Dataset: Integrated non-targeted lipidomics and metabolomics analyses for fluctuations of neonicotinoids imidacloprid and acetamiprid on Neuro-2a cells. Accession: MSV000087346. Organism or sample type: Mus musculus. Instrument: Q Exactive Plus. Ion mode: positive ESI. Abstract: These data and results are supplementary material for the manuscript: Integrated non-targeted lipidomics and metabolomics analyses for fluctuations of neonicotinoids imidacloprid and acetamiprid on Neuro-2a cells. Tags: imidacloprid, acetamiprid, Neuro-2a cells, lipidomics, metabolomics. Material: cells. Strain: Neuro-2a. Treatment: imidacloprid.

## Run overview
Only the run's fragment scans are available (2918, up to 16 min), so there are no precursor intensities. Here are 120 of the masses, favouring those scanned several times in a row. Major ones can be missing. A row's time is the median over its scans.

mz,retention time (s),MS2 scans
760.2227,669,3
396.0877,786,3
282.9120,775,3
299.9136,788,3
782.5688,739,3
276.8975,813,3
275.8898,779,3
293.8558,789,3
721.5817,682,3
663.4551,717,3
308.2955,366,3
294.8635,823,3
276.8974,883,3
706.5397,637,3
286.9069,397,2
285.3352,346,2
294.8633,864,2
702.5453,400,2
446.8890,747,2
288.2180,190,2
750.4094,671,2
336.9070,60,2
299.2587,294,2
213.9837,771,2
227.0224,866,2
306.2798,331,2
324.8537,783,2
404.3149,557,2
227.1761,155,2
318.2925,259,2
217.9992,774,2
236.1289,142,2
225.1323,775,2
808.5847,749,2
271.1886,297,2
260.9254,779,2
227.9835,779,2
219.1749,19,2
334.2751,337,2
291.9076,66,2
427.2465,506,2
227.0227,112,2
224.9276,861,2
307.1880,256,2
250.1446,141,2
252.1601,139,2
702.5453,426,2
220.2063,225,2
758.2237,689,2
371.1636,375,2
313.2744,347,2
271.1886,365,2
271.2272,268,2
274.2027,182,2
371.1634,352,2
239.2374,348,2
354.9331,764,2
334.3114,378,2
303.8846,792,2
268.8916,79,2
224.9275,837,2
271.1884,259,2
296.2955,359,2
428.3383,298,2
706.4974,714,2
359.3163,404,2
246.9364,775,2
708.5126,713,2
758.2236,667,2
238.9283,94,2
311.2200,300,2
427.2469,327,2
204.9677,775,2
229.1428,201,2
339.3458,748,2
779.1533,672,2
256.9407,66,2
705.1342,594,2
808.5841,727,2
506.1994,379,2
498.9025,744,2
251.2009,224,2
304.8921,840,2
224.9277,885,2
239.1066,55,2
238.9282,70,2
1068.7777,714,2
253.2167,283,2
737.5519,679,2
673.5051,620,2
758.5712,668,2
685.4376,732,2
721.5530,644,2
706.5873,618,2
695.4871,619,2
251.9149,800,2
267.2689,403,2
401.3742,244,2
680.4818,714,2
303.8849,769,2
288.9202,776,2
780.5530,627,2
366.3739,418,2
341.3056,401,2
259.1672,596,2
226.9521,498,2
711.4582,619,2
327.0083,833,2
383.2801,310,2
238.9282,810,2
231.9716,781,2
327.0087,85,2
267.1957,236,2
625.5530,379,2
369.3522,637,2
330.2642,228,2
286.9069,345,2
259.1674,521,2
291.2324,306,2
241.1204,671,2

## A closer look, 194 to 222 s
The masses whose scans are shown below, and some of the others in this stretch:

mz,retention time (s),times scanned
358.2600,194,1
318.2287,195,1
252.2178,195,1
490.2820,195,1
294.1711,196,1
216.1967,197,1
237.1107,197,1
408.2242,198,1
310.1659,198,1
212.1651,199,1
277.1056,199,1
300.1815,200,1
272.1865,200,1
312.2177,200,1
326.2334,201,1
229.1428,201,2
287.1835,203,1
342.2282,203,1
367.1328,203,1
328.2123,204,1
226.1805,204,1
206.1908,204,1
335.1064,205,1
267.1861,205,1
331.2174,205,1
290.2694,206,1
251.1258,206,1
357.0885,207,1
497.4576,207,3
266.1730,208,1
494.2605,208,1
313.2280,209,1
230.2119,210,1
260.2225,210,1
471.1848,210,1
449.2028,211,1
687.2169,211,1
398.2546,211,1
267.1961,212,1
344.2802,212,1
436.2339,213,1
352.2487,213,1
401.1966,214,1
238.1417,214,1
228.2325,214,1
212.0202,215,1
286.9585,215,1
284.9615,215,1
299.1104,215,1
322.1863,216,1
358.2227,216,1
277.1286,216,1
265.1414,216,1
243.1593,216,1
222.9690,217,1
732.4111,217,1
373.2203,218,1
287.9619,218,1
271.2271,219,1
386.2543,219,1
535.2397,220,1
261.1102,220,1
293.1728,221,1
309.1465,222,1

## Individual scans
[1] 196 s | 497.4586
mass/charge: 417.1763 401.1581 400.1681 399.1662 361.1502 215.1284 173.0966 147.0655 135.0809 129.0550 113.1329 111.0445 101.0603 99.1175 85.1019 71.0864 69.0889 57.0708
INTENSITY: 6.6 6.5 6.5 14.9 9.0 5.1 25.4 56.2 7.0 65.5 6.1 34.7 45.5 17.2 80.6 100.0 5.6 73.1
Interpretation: Tentative composition C31H61O4+. Class: Fatty Acyls. A better scan would help confirm this.
Peak assignments:
57.0708 C4H9+
71.0864 C5H11+
85.1019 C6H13+
99.1175 C7H15+
101.0603 C5H9O2+
111.0445 C6H7O2+
113.1329 C8H17+
129.0550 C6H9O3+
135.0809 C9H11O+
147.0655 C6H11O4+
215.1284 C11H19O4+

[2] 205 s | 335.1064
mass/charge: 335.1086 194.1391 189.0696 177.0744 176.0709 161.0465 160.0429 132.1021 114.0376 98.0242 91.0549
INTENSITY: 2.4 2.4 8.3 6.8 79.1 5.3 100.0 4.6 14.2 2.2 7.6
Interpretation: [M+H]+, C16H18N2O4S, CC1(C)SC2C(NC(=O)Cc3ccccc3)C(=O)N2C1C(=O)O, Penicillin G [level 2]. Compound class: Carboxylic acids and derivatives.
Peak assignments:
114.0376 C5H8NS+
160.0429 C6H10NO2S+ (C10H9NO2 lost)
176.0709 C10H10NO2+ (C6H9NO2S lost)
189.0696 C7H13N2O2S+ (C9H6O2 lost)
335.1086 precursor

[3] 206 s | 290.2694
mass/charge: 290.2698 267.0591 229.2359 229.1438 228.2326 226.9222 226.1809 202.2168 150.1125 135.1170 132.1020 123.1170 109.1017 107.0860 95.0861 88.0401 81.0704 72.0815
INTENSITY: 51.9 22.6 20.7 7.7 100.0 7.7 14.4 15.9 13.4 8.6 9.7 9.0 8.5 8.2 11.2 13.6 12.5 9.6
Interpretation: Tentative composition C16H36NO3+.
Peak assignments:
72.0815 C4H10N+
81.0704 C6H9+
88.0401 C3H6NO2+
95.0861 C7H11+
107.0860 C8H11+
109.1017 C8H13+
123.1170 C9H15+
132.1020 C6H14NO2+ (C10H22O lost)
135.1170 C10H15+
150.1125 C6H16NO3+ (C10H20 lost)
202.2168 C12H28NO+ (C4H8O2 lost)
228.2326 C14H30NO+ (C2H6O2 lost)
290.2698 precursor

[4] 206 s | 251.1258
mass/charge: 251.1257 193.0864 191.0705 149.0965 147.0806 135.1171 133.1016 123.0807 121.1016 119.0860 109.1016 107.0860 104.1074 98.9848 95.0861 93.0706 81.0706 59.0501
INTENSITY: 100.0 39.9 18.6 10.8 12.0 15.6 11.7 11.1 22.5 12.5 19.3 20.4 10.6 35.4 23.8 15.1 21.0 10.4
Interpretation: Tentative composition C12H20NaO4+. The call may need more than this one scan.
Peak assignments:
59.0501 C3H7O+ (C9H13NaO3 lost)
81.0706 C6H9+ (C6H11NaO4 lost)
93.0706 C7H9+ (C5H11NaO4 lost)
95.0861 C7H11+ (C5H9NaO4 lost)
107.0860 C8H11+ (C4H9NaO4 lost)
109.1016 C8H13+ (C4H7NaO4 lost)
119.0860 C9H11+
121.1016 C9H13+ (C3H7NaO4 lost)
123.0807 C8H11O+ (C4H9NaO3 lost)
133.1016 C10H13+
135.1171 C10H15+ (C2H5NaO4 lost)
147.0806 C10H11O+
149.0965 C10H13O+
251.1257 precursor

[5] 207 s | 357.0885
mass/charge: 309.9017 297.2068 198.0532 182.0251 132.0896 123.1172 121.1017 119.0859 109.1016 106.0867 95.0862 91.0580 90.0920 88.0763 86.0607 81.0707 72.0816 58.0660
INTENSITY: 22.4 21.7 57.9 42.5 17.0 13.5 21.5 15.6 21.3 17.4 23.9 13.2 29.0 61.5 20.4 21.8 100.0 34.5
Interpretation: Elutes with scan 2, and together they fit one molecule, C16H18N2O4S, as [M+H]+ there and [M+Na]+ here. [M+Na]+ of C16H18N2O4S; probably Penicillin G, CC1(C)SC2C(NC(=O)Cc3ccccc3)C(=O)N2C1C(=O)O or a near isomer. Class: Peptidomimetics. This ion alone may not settle the call.
Peak assignments:
58.0660 C3H8N+
72.0816 C4H10N+
81.0707 C6H9+
86.0607 C4H8NO+
88.0763 C4H10NO+
90.0920 C4H12NO+
91.0580 C4H11S+
95.0862 C7H11+
106.0867 C4H12NO2+
109.1016 C8H13+
119.0859 C9H11+
121.1017 C9H13+
123.1172 C9H15+
198.0532 C10H9NNaO2+ (C6H9NO2S lost)

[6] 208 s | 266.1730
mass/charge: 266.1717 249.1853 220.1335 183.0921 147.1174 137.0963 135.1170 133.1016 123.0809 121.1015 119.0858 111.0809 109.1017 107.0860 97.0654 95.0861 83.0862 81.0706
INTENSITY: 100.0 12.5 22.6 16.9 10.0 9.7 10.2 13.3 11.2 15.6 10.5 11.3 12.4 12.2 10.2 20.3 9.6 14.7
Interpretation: Low-mass fragments fit 111.0809 C7H11O+, 109.1017 C8H13+, 97.0654 C6H9O+, 95.0861 C7H11+, 83.0862 C6H11+, 81.0706 C6H9+.

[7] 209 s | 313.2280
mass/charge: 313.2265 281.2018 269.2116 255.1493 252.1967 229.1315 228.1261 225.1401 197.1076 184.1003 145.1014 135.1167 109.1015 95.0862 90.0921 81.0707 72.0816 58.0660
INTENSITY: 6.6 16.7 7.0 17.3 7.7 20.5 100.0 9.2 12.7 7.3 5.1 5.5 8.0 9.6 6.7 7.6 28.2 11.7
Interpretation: Tentative composition C20H29N2O+.
Peak assignments:
58.0660 C3H8N+
72.0816 C4H10N+
81.0707 C6H9+
90.0921 C4H12NO+
95.0862 C7H11+
109.1015 C8H13+
135.1167 C10H15+ (C10H14N2O lost)
145.1014 C11H13+ (C9H16N2O lost)
197.1076 C13H13N2+ (C7H16O lost)
225.1401 C15H17N2+ (C5H12O lost)
228.1261 C14H16N2O+•
281.2018 C19H25N2+ (CH4O lost)
313.2265 precursor

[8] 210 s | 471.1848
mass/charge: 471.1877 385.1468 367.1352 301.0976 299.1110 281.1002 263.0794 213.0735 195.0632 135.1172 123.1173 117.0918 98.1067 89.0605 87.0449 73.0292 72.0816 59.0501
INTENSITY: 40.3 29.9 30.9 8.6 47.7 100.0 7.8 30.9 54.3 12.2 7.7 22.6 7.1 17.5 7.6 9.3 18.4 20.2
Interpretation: Tentative composition C20H32NaO11+.
Chance of each structure for C20H32O11 [M+Na]+:
CC(O)CC(=O)OC(C)CC(=O)OC(C)CC(=O)OC(C)CC(=O)OC(C)CC(=O)O, p=22%
not listed, p=78%
Peak assignments:
59.0501 C3H7O+
73.0292 C3H5O2+
87.0449 C4H7O2+
89.0605 C4H9O2+
117.0918 C6H13O2+
123.1173 C9H15+
135.1172 C10H15+
195.0632 C8H12NaO4+
213.0735 C8H14NaO5+
281.1002 C12H18NaO6+ (C8H14O5 lost)
299.1110 C12H20NaO7+ (C8H12O4 lost)
471.1877 precursor

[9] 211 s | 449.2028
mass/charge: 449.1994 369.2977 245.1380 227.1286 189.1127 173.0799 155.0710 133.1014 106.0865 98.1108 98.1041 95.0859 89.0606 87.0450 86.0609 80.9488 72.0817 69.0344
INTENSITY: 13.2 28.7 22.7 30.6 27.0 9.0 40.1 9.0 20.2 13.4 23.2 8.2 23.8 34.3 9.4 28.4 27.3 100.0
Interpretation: Low-mass fragments fit 155.0710 C8H11O3+, 133.1014 C10H13+, 106.0865 C4H12NO2+, 95.0859 C7H11+, 89.0606 C4H9O2+, 87.0450 C4H7O2+, 86.0609 C4H8NO+, 72.0817 C4H10N+, 69.0344 C4H5O+.

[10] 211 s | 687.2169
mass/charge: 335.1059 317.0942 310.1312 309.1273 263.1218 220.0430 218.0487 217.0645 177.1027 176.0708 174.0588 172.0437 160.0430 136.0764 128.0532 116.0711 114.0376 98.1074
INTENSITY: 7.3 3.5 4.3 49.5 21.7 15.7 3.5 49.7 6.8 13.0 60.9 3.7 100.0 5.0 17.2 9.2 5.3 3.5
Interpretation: [M+H]+ of C32H38N4O9S2; a weak lead is CC1(C)SC(C(NC(=O)Cc2ccccc2)C(=O)N2C(C(NC(=O)Cc3ccccc3)C(=O)O)SC(C)(C)C2C(=O)O)NC1C(=O)O or something close to it.
Peak assignments:
114.0376 C5H8NS+
116.0711 C5H10NO2+
128.0532 C6H10NS+
136.0764 C8H10NO+
160.0430 C6H10NO2S+
174.0588 C7H12NO2S+
176.0708 C10H10NO2+
177.1027 C10H13N2O+
263.1218 C14H19N2OS+
335.1059 C8H23N4O6S2+

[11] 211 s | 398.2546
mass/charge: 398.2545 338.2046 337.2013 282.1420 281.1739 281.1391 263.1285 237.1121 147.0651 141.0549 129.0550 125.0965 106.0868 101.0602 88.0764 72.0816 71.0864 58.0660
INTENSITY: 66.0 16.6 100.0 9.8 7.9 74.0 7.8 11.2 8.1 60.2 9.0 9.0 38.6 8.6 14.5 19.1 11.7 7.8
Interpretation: Tentative composition C21H36NO6+. A better scan would help confirm this.
Peak assignments:
58.0660 C3H8N+
71.0864 C5H11+
72.0816 C4H10N+
88.0764 C4H10NO+
101.0602 C5H9O2+
106.0868 C4H12NO2+
125.0965 C8H13O+
129.0550 C6H9O3+
141.0549 C7H9O3+
147.0651 C6H11O4+
281.1391 C15H21O5+ (C6H15NO lost)
337.2013 C19H29O5+ (C2H7NO lost)
398.2545 precursor

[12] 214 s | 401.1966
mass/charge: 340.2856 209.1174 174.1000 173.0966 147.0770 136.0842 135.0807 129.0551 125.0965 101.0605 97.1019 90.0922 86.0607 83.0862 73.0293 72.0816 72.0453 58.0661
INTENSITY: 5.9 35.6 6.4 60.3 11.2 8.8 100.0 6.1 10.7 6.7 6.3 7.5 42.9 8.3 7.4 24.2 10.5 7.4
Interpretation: C23H29O6+; most likely C23H28O6 as [M+H]+. No structure assigned.
Peak assignments:
73.0293 C3H5O2+
83.0862 C6H11+
97.1019 C7H13+
101.0605 C5H9O2+
125.0965 C8H13O+
129.0551 C6H9O3+
135.0807 C9H11O+
173.0966 C12H13O+
209.1174 C12H17O3+ (C11H12O3 lost)

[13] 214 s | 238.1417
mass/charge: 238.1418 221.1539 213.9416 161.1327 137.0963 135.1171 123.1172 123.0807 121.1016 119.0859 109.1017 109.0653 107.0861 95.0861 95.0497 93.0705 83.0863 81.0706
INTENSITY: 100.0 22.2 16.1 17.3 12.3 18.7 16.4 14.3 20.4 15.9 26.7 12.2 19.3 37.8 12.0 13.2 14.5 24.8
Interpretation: Likely Ethyl 3-(N-butylacetamido)propionate, CCCCN(CCC(=O)OCC)C(C)=O (C11H21NO3, [M+Na]+). Class: Carboxylic acids and derivatives. This ion alone may not settle the call.
Peak assignments:
81.0706 C6H9+ (C5H12NNaO3 lost)
83.0863 C6H11+ (C5H10NNaO3 lost)
93.0705 C7H9+
95.0497 C6H7O+
95.0861 C7H11+ (C4H10NNaO3 lost)
107.0861 C8H11+
109.0653 C7H9O+
109.1017 C8H13+ (C3H8NNaO3 lost)
119.0859 C9H11+
121.1016 C9H13+
123.0807 C8H11O+
123.1172 C9H15+ (C2H6NNaO3 lost)
135.1171 C10H15+
137.0963 C9H13O+
238.1418 precursor

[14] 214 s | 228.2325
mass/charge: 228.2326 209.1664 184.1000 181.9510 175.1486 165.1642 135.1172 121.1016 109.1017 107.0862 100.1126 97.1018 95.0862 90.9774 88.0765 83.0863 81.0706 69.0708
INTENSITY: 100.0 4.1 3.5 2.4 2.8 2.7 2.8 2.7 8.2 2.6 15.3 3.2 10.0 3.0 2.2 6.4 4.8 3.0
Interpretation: Tentative composition C14H30NO+.
Chance of each structure for C14H29NO [M+H]+:
Tetradecanamide, CCCCCCCCCCCCCC(N)=O, p=26%
not listed, p=74%
Peak assignments:
69.0708 C5H9+ (C9H21NO lost)
81.0706 C6H9+
83.0863 C6H11+ (C8H19NO lost)
88.0765 C4H10NO+ (C10H20 lost)
95.0862 C7H11+
97.1018 C7H13+ (C7H17NO lost)
100.1126 C6H14N+ (C8H16O lost)
107.0862 C8H11+
109.1017 C8H13+
121.1016 C9H13+
165.1642 C12H21+
228.2326 precursor

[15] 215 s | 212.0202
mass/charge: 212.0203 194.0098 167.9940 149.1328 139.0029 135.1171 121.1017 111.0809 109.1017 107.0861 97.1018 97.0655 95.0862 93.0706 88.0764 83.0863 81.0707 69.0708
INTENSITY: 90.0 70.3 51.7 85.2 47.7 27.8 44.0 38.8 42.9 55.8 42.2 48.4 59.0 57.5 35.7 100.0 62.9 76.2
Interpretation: Tentative composition C9H10NOS2+. The call may need more than this one scan. Much of the strong signal is not assigned to this ion.

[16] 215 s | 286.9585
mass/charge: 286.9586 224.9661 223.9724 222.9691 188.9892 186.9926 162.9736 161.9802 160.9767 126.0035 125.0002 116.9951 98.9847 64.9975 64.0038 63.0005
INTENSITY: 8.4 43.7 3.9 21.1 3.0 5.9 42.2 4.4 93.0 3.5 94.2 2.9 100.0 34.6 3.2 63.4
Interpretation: Likely Tris(2-chloroethyl) phosphate, O=P(OCCCl)(OCCCl)OCCCl (C6H12Cl3O4P, [M+H]+). Class: Organic phosphoric acids and derivatives. The selected precursor is its M+2 isotope peak.

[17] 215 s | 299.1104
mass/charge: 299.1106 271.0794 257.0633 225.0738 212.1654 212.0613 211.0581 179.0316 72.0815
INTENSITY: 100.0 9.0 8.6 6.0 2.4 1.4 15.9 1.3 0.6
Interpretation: Likely Triethyl citrate, CCOC(=O)CC(O)(CC(=O)OCC)C(=O)OCC (C12H20O7, [M+Na]+). Class: Carboxylic acids and derivatives.
Chance of each structure for C12H20O7 [M+Na]+:
Triethyl citrate, CCOC(=O)CC(O)(CC(=O)OCC)C(=O)OCC, p=89%
not listed, p=11%
Peak assignments:
179.0316 C7H8NaO4+ (C5H12O3 lost)
211.0581 C8H12NaO5+ (C4H8O2 lost)
225.0738 C9H14NaO5+ (C3H6O2 lost)
271.0794 C10H16NaO7+ (C2H4 lost)
299.1106 precursor

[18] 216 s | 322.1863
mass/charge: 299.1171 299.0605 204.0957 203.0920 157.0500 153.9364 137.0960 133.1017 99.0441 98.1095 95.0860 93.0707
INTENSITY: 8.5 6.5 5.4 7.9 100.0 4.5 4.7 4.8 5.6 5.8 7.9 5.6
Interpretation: Tentative composition C14H28NO7+.
Peak assignments:
93.0707 C7H9+
95.0860 C7H11+
99.0441 C5H7O2+
133.1017 C10H13+
137.0960 C9H13O+
157.0500 C7H9O4+
203.0920 C9H15O5+ (C5H13NO2 lost)

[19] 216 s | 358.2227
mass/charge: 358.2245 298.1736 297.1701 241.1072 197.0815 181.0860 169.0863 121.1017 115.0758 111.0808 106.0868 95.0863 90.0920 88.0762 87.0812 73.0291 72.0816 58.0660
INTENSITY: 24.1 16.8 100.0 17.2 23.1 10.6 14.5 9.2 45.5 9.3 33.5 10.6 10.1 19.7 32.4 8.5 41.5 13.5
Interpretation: Tentative composition C18H32NO6+.
Peak assignments:
58.0660 C3H8N+
72.0816 C4H10N+
73.0291 C3H5O2+
87.0812 C5H11O+
88.0762 C4H10NO+
90.0920 C4H12NO+
95.0863 C7H11+
106.0868 C4H12NO2+
111.0808 C7H11O+
115.0758 C6H11O2+
121.1017 C9H13+
169.0863 C9H13O3+ (C9H19NO3 lost)
181.0860 C10H13O3+ (C8H19NO3 lost)
197.0815 C10H13O4+ (C8H19NO2 lost)
241.1072 C12H17O5+ (C6H15NO lost)
297.1701 C16H25O5+ (C2H7NO lost)
358.2245 precursor

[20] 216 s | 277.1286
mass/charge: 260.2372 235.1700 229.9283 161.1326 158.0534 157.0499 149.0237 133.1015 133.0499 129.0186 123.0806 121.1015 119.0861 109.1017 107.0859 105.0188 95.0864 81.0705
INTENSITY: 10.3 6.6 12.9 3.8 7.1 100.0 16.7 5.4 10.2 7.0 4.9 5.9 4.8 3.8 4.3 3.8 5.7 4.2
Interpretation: [M+H]+ of C12H20O7; best candidate, uncertain: Triethyl citrate, CCOC(=O)CC(O)(CC(=O)OCC)C(=O)OCC.
Chance of each structure for C12H20O7 [M+H]+:
Triethyl citrate, CCOC(=O)CC(O)(CC(=O)OCC)C(=O)OCC, p=59%
diethyl 3-hydroxy-3-(2-methoxyacetyl)pentanedioate, CCOC(=O)CC(O)(CC(=O)OCC)C(=O)COC, p=4%
not listed, p=37%
Peak assignments:
81.0705 C6H9+ (C6H12O7 lost)
95.0864 C7H11+ (C5H10O7 lost)
107.0859 C8H11+ (C4H10O7 lost)
119.0861 C9H11+
121.1015 C9H13+ (C3H8O7 lost)
123.0806 C8H11O+ (C4H10O6 lost)
129.0186 C5H5O4+ (C7H16O3 lost)
133.0499 C5H9O4+ (C7H12O3 lost)
133.1015 C10H13+
149.0237 C8H5O3+
157.0499 C7H9O4+ (C5H12O3 lost)

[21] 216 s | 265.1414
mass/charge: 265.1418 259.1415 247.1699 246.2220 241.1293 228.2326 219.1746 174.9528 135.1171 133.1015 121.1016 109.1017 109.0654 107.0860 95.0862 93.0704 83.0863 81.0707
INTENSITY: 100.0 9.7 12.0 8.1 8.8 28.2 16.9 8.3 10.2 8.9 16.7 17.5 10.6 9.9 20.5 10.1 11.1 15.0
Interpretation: C13H22NaO4+; most likely C13H22O4 as [M+Na]+. No structure assigned. This ion alone may not settle the call.
Peak assignments:
81.0707 C6H9+ (C7H13NaO4 lost)
83.0863 C6H11+ (C7H11NaO4 lost)
93.0704 C7H9+ (C6H13NaO4 lost)
95.0862 C7H11+ (C6H11NaO4 lost)
107.0860 C8H11+ (C5H11NaO4 lost)
109.0654 C7H9O+ (C6H13NaO3 lost)
109.1017 C8H13+ (C5H9NaO4 lost)
121.1016 C9H13+ (C4H9NaO4 lost)
133.1015 C10H13+
135.1171 C10H15+ (C3H7NaO4 lost)
265.1418 precursor

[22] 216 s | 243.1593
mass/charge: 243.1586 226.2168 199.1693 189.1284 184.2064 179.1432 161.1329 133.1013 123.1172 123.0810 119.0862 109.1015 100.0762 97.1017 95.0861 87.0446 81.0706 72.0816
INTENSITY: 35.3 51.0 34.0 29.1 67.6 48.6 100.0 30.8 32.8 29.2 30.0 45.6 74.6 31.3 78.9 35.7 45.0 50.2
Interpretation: Elutes with scan 21, and together they fit one molecule, C13H22O4, as [M+Na]+ there and [M+H]+ here. Tentatively the lipid FA 13:2;O2 (C13H22O4, [M+H]+).
Peak assignments:
81.0706 C6H9+ (C7H14O4 lost)
87.0446 C4H7O2+ (C9H16O2 lost)
95.0861 C7H11+ (C6H12O4 lost)
97.1017 C7H13+ (C6H10O4 lost)
109.1015 C8H13+ (C5H10O4 lost)
119.0862 C9H11+
123.0810 C8H11O+ (C5H12O3 lost)
123.1172 C9H15+ (C4H8O4 lost)
133.1013 C10H13+
161.1329 C12H17+
179.1432 C12H19O+ (CH2O2 + H2O lost)
189.1284 C13H17O+ (3 H2O lost)
199.1693 C12H23O2+ (CO2 lost)
243.1586 precursor

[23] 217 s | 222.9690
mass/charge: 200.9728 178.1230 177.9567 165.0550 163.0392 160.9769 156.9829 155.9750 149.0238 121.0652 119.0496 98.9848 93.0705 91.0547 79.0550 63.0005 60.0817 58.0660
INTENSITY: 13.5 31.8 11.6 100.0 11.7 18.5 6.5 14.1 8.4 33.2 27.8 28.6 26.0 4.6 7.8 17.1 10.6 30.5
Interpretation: Composition C4H10Cl2O4P+; not identified further. A better scan would help confirm this. Much of the strong signal is not assigned to this ion.

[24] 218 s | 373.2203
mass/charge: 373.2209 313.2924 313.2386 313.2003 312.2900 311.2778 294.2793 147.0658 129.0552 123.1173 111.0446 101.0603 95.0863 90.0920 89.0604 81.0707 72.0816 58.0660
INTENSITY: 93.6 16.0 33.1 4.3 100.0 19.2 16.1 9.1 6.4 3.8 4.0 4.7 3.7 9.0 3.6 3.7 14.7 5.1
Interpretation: Low-mass fragments fit 129.0552 C6H9O3+, 90.0920 C4H12NO+, 72.0816 C4H10N+, 58.0660 C3H8N+.

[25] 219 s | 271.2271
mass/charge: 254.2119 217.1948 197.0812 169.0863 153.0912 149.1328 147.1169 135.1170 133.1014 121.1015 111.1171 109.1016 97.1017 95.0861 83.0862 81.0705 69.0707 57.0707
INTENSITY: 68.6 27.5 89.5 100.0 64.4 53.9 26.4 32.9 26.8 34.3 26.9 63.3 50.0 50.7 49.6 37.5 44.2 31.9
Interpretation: C16H31O3+; most likely C16H30O3 as [M+H]+. No structure assigned.
Peak assignments:
57.0707 C4H9+
69.0707 C5H9+
81.0705 C6H9+ (C10H22O3 lost)
83.0862 C6H11+ (C10H20O3 lost)
95.0861 C7H11+ (C9H20O3 lost)
97.1017 C7H13+ (C9H18O3 lost)
109.1016 C8H13+ (C8H18O3 lost)
111.1171 C8H15+ (C8H16O3 lost)
121.1015 C9H13+
133.1014 C10H13+
135.1170 C10H15+
147.1169 C11H15+
149.1328 C11H17+

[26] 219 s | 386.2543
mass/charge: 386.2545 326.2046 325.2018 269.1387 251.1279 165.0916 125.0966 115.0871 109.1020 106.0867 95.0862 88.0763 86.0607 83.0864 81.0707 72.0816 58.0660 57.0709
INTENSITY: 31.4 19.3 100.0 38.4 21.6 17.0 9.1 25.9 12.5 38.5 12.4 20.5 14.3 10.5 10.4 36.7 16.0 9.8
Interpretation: Tentative composition C20H36NO6+.
Peak assignments:
57.0709 C4H9+
58.0660 C3H8N+
72.0816 C4H10N+
81.0707 C6H9+
83.0864 C6H11+
86.0607 C4H8NO+
88.0763 C4H10NO+
95.0862 C7H11+
106.0867 C4H12NO2+
109.1020 C8H13+
125.0966 C8H13O+
165.0916 C10H13O2+
269.1387 C14H21O5+ (C6H15NO lost)
325.2018 C18H29O5+ (C2H7NO lost)
386.2545 precursor

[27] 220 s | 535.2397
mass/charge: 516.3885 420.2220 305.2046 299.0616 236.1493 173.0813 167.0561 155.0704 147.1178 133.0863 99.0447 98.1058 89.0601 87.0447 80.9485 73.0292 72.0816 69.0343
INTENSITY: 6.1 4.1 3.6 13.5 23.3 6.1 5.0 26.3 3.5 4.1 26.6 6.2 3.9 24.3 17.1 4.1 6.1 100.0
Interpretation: [M+H]+ of C24H38O13; best candidate, uncertain: CC(O)CC(=O)OC(C)CC(=O)OC(C)CC(=O)OC(C)CC(=O)OC(C)CC(=O)OC(C)CC(=O)O.
Chance of each structure for C24H38O13 [M+H]+:
CC(O)CC(=O)OC(C)CC(=O)OC(C)CC(=O)OC(C)CC(=O)OC(C)CC(=O)OC(C)CC(=O)O, p=69%
not listed, p=31%
Peak assignments:
69.0343 C4H5O+
73.0292 C3H5O2+
87.0447 C4H7O2+
99.0447 C5H7O2+
133.0863 C6H13O3+
155.0704 C8H11O3+
167.0561 C5H11O6+
173.0813 C8H13O4+
299.0616 C9H15O11+

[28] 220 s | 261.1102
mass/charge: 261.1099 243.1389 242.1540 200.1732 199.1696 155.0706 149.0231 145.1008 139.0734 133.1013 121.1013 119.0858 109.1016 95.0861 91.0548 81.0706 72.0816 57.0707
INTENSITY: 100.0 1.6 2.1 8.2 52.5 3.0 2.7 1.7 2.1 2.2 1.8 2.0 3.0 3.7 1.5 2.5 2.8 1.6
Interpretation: Tentative composition C13H18NaO4+. The call may need more than this one scan.

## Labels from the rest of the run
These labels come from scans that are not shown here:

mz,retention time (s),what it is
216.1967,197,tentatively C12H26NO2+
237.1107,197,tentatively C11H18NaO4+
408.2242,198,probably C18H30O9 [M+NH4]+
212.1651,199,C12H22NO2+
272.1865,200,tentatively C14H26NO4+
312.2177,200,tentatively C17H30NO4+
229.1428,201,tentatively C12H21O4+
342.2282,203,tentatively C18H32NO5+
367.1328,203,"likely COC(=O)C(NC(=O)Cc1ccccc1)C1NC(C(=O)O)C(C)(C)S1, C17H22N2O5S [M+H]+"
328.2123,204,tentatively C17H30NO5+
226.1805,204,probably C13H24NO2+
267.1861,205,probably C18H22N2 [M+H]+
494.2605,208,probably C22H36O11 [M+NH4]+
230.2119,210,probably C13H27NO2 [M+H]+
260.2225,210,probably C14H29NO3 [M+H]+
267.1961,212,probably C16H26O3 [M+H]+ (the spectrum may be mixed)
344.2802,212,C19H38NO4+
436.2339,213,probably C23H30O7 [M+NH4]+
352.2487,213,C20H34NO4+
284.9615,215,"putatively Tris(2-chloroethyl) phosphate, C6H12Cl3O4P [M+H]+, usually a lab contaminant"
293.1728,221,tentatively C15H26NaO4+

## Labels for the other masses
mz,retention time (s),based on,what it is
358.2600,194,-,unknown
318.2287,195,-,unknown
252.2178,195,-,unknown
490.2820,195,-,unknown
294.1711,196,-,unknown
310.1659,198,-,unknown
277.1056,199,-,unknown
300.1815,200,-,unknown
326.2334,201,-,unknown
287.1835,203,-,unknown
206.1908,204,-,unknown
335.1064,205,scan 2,"putatively Penicillin G, C16H18N2O4S [M+H]+"
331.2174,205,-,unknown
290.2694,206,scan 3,tentatively C16H36NO3+
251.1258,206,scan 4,tentatively C12H20NaO4+
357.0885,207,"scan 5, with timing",probably [M+Na]+ of the molecule that gives 335.1064 (putatively Penicillin G)
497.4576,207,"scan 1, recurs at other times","tentatively C31H61O4+ (perhaps background, or a peak's tail)"
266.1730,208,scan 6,unknown
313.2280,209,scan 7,tentatively C20H29N2O+
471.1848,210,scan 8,tentatively C20H32NaO11+
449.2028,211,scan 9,unknown
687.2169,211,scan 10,"tentatively CC1(C)SC(C(NC(=O)Cc2ccccc2)C(=O)N2C(C(NC(=O)Cc3ccccc3)C(=O)O)SC(C)(C)C2C(=O)O)NC1C(=O)O or an isomer, C32H38N4O9S2 [M+H]+"
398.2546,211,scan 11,tentatively C21H36NO6+
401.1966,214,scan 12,probably C23H28O6 [M+H]+
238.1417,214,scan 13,"likely Ethyl 3-(N-butylacetamido)propionate, C11H21NO3 [M+Na]+"
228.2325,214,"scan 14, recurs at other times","tentatively C14H30NO+ (perhaps background, or a peak's tail)"
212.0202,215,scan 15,tentatively C9H10NOS2+ (the spectrum may be mixed)
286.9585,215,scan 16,perhaps an isotope peak of C6H13Cl3O4P+
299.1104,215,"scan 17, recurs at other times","likely Triethyl citrate, C12H20O7 [M+Na]+, usually a lab contaminant (perhaps background, or a peak's tail)"
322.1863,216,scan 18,tentatively C14H28NO7+
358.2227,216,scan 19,tentatively C18H32NO6+
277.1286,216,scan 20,"tentatively Triethyl citrate, C12H20O7 [M+H]+, usually a lab contaminant"
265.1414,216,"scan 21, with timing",probably [M+Na]+ of the molecule that gives 243.1593 (tentatively FA 13:2;O2)
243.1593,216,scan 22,"tentatively FA 13:2;O2, C13H22O4 [M+H]+"
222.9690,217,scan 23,probably C4H10Cl2O4P+ (the spectrum may be mixed)
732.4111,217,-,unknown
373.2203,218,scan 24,unknown
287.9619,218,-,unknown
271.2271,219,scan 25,probably C16H30O3 [M+H]+
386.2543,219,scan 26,tentatively C20H36NO6+
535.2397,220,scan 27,"tentatively CC(O)CC(=O)OC(C)CC(=O)OC(C)CC(=O)OC(C)CC(=O)OC(C)CC(=O)OC(C)CC(=O)O, C24H38O13 [M+H]+, usually a lab contaminant"
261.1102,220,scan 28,tentatively C13H18NaO4+
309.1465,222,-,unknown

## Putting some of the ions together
- At 205 s, 2 masses probably come from one molecule, putatively Penicillin G (C16H18N2O4S): 335.1064 [M+H]+ and 357.0885 [M+Na]+.
- At 216 s, 2 masses probably come from one molecule, tentatively FA 13:2;O2 (C13H22O4): 243.1593 [M+H]+ and 265.1414 [M+Na]+.